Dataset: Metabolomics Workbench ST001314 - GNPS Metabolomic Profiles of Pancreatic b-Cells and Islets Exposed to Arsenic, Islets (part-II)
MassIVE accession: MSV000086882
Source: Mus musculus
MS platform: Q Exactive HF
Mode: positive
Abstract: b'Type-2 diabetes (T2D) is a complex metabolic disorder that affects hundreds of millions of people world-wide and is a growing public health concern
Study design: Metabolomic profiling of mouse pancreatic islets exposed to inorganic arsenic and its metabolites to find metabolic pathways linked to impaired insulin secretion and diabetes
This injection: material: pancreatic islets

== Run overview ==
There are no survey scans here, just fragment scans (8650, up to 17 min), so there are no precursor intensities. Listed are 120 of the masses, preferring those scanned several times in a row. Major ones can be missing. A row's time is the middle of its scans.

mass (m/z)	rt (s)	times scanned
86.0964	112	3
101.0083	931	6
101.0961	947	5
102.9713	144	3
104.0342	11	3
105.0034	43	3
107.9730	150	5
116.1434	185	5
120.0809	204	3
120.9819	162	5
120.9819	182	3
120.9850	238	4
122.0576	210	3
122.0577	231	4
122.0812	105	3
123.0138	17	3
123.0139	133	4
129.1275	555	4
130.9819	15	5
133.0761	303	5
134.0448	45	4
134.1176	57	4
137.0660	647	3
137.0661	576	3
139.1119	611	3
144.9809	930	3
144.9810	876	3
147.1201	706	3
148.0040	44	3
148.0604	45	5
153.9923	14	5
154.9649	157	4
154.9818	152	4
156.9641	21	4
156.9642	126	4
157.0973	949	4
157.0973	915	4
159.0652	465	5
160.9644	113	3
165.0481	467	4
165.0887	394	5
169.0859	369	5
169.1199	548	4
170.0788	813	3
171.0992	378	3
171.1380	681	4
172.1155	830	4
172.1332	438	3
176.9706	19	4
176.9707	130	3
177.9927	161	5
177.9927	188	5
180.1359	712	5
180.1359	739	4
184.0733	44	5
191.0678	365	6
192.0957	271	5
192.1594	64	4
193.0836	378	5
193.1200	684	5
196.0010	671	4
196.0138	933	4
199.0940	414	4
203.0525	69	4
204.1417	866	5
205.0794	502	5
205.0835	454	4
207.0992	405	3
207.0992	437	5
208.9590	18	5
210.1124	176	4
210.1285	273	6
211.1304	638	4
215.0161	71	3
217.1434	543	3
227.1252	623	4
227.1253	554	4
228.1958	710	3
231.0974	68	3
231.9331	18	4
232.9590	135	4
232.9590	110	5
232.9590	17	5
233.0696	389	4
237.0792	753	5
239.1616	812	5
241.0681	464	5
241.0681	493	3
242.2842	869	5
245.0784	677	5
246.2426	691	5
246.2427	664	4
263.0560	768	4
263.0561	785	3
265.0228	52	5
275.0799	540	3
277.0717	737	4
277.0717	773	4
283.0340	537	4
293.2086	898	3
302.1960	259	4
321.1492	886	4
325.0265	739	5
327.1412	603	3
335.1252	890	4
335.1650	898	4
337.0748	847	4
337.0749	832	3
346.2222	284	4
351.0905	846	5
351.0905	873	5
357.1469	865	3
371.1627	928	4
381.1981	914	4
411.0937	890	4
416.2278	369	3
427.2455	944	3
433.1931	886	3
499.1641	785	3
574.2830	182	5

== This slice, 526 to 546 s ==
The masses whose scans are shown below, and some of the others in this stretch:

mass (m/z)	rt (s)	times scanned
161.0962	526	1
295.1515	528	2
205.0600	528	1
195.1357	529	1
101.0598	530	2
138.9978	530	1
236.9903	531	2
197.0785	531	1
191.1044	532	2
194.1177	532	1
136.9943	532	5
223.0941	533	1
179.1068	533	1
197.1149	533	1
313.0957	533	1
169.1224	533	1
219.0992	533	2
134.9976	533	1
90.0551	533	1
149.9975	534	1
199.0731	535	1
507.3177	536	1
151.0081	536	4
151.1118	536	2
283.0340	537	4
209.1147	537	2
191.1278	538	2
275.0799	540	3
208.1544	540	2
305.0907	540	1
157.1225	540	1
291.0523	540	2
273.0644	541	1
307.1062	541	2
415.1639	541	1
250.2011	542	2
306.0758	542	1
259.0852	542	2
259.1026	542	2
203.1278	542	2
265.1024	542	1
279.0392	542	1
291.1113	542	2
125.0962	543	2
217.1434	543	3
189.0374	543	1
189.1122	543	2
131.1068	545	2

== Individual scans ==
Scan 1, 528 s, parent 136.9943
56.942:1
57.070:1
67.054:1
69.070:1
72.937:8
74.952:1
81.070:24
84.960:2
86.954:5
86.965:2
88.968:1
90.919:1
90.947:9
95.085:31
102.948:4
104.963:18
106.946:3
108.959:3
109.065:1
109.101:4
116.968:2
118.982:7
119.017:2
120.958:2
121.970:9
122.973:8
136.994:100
Reads as inorganic or metal-containing ion.

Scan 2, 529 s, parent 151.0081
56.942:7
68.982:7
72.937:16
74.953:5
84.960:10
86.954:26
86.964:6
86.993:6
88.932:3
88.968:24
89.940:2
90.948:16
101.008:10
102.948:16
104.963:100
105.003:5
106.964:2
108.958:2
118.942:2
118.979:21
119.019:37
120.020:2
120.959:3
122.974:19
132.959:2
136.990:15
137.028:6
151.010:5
Reads as inorganic or metal-containing ion.

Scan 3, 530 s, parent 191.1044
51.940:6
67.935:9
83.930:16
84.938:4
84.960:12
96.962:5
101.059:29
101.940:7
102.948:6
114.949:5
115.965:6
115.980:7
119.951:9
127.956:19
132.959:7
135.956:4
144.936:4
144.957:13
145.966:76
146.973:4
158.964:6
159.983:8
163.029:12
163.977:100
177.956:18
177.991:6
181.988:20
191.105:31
Best ion formula, uncertain: C10H16NaO2+. Possibly formed in the source. Some main peaks are unassigned, so the spectrum may be mixed.

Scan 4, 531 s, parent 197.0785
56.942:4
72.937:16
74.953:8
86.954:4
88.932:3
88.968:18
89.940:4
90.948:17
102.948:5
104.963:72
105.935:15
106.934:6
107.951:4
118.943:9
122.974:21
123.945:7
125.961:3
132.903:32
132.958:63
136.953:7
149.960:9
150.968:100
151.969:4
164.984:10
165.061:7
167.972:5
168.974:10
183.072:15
Reads as inorganic or metal-containing ion.

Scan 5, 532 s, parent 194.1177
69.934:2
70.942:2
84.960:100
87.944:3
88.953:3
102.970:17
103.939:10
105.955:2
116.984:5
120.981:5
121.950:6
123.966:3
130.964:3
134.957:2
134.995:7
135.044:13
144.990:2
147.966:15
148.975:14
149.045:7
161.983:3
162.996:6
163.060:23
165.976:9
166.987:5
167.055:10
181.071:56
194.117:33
Precursor loses C3H9N to 135.044. Best ion formula, uncertain: C11H16NO2+. This spectrum alone may not be enough to confirm it. Some main peaks are unassigned, so the spectrum may be mixed.

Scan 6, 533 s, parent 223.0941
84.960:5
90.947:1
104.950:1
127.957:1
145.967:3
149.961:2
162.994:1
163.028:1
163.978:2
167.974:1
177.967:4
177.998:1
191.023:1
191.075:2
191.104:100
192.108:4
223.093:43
Likely formula C10H16O4 ([M+Na]+, ion C10H16NaO4+).

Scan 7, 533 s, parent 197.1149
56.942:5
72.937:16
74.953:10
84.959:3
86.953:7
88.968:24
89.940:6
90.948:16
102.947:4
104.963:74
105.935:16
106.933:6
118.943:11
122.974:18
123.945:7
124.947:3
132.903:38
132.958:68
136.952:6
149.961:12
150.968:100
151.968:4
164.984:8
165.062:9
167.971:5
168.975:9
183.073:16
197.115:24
Reads as inorganic or metal-containing ion.

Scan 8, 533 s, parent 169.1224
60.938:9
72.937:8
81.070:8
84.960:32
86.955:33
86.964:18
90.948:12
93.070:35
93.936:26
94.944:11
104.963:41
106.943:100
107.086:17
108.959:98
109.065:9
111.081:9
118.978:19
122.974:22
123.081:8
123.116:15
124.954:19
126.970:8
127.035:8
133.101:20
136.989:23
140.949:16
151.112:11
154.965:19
Precursor loses H2O to 151.112, 2 H2O to 133.101, CH2O2 to 123.116. Fragment formulas: 133.101 C10H13+, 93.070 C7H9+. Likely formula C10H16O2 ([M+H]+, ion C10H17O2+). Some main peaks are unassigned, so the spectrum may be mixed.

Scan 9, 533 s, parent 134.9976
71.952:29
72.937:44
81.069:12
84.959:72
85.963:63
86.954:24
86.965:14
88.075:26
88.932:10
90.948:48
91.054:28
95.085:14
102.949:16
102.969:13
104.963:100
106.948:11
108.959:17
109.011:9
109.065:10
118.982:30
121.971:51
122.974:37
Reads as inorganic or metal-containing ion.

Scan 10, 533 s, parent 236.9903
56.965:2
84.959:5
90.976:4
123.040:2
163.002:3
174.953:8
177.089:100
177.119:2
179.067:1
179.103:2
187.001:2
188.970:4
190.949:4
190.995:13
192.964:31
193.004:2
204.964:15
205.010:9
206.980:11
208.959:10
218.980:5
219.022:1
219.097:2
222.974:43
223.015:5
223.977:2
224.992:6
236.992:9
Reads as inorganic or metal-containing ion.

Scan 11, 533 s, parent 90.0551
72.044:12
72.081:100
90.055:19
Precursor loses H2O to 72.044. Composition C3H8NO2+; not identified further.

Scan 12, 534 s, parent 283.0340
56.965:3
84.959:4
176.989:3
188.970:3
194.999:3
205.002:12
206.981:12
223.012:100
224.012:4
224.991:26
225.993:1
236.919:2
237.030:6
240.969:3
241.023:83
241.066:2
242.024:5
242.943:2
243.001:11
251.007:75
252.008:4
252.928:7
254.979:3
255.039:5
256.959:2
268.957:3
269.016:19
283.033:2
Reads as metal adduct ion.

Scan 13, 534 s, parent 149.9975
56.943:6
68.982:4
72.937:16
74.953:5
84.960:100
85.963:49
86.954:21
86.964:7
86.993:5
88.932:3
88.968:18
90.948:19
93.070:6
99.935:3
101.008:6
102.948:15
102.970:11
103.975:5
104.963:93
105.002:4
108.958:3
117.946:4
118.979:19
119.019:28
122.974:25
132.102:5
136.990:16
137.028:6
Reads as inorganic or metal-containing ion.

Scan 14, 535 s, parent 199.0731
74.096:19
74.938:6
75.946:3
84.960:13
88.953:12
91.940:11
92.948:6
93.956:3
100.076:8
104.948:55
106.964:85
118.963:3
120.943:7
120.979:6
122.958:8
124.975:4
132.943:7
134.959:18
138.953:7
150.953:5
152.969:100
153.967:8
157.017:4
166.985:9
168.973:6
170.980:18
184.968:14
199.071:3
No formula scored well. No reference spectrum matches.

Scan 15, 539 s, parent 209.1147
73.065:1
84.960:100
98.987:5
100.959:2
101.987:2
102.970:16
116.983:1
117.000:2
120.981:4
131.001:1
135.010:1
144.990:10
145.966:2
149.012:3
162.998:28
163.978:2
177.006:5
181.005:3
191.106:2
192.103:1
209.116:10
Best ion formula, uncertain: C10H18NaO3+. This ion alone may not settle the call. Some main peaks are unassigned, so the spectrum may be mixed.

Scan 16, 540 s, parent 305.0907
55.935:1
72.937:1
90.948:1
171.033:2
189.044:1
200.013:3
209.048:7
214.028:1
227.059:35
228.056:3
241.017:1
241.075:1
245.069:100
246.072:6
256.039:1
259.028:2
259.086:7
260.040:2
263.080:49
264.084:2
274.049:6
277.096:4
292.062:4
Reads as metal adduct ion.

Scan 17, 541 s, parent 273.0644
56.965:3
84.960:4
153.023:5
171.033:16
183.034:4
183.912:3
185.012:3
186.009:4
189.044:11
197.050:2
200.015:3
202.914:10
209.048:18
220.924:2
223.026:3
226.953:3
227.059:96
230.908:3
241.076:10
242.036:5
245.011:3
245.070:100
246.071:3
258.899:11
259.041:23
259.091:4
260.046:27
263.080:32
Precursor loses CO to 245.070, CH2O2 to 227.059, CH2O2 + H2O to 209.048. No formula scored well. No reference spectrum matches.

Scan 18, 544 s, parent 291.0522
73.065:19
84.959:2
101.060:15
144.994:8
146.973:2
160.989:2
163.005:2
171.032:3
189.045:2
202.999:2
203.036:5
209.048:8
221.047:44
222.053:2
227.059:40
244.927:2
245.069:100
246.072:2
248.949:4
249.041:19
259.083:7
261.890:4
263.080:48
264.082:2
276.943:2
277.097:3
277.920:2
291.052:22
Precursor loses C2H2O to 249.041. No formula scored well. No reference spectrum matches.

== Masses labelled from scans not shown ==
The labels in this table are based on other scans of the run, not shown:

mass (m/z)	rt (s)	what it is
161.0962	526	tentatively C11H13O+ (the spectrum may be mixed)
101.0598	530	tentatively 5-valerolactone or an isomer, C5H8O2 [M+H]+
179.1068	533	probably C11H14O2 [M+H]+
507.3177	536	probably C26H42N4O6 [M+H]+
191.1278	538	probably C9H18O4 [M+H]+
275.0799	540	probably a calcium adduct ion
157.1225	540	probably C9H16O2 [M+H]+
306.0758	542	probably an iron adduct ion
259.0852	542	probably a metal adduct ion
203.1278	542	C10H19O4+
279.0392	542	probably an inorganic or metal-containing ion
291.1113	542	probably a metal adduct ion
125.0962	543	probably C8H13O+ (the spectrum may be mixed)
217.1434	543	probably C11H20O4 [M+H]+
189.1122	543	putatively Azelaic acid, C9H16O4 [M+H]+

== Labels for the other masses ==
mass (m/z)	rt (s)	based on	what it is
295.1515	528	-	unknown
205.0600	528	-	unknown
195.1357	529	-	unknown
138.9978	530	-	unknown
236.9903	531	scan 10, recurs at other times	probably an inorganic or metal-containing ion (perhaps background, or a peak's tail)
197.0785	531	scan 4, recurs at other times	probably an inorganic or metal-containing ion (perhaps background, or a peak's tail)
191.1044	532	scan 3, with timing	probably [M+Na]+ of the molecule that gives 169.1224 (C10H16O2)
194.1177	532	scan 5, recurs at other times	tentatively C11H16NO2+ (the spectrum may be mixed) (perhaps background, or a peak's tail)
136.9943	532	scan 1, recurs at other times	probably an inorganic or metal-containing ion (perhaps background, or a peak's tail)
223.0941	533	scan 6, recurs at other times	probably C10H16O4 [M+Na]+ (perhaps background, or a peak's tail)
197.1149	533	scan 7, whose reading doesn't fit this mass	unknown
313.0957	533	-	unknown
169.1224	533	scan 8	probably C10H16O2 [M+H]+ (the spectrum may be mixed)
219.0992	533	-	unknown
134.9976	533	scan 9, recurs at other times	probably an inorganic or metal-containing ion (perhaps background, or a peak's tail)
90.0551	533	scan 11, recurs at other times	probably C3H8NO2+ (perhaps background, or a peak's tail)
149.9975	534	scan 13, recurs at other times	probably an inorganic or metal-containing ion (perhaps background, or a peak's tail)
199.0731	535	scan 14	unknown
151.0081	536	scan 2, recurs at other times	probably an inorganic or metal-containing ion (perhaps background, or a peak's tail)
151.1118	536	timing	probably [M+H-H2O]+ of the molecule that gives 169.1224 (C10H16O2)
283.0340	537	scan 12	probably a metal adduct ion
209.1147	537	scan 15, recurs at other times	tentatively C10H18NaO3+ (the spectrum may be mixed) (perhaps background, or a peak's tail)
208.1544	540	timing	probably [M+NH4]+ of the molecule that gives 191.1278 (C9H18O4)
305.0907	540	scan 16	probably a metal adduct ion
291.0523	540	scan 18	unknown
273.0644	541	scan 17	unknown
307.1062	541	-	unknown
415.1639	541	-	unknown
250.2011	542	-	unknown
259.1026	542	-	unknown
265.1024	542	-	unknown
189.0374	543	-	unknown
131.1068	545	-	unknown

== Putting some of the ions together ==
- At 533 s, 3 masses probably come from one molecule, C10H16O2: 169.1224 [M+H]+, 191.1044 [M+Na]+ and 151.1118 [M+H-H2O]+.
- At 538 s, 2 masses probably come from one molecule, C9H18O4: 191.1278 [M+H]+ and 208.1544 [M+NH4]+.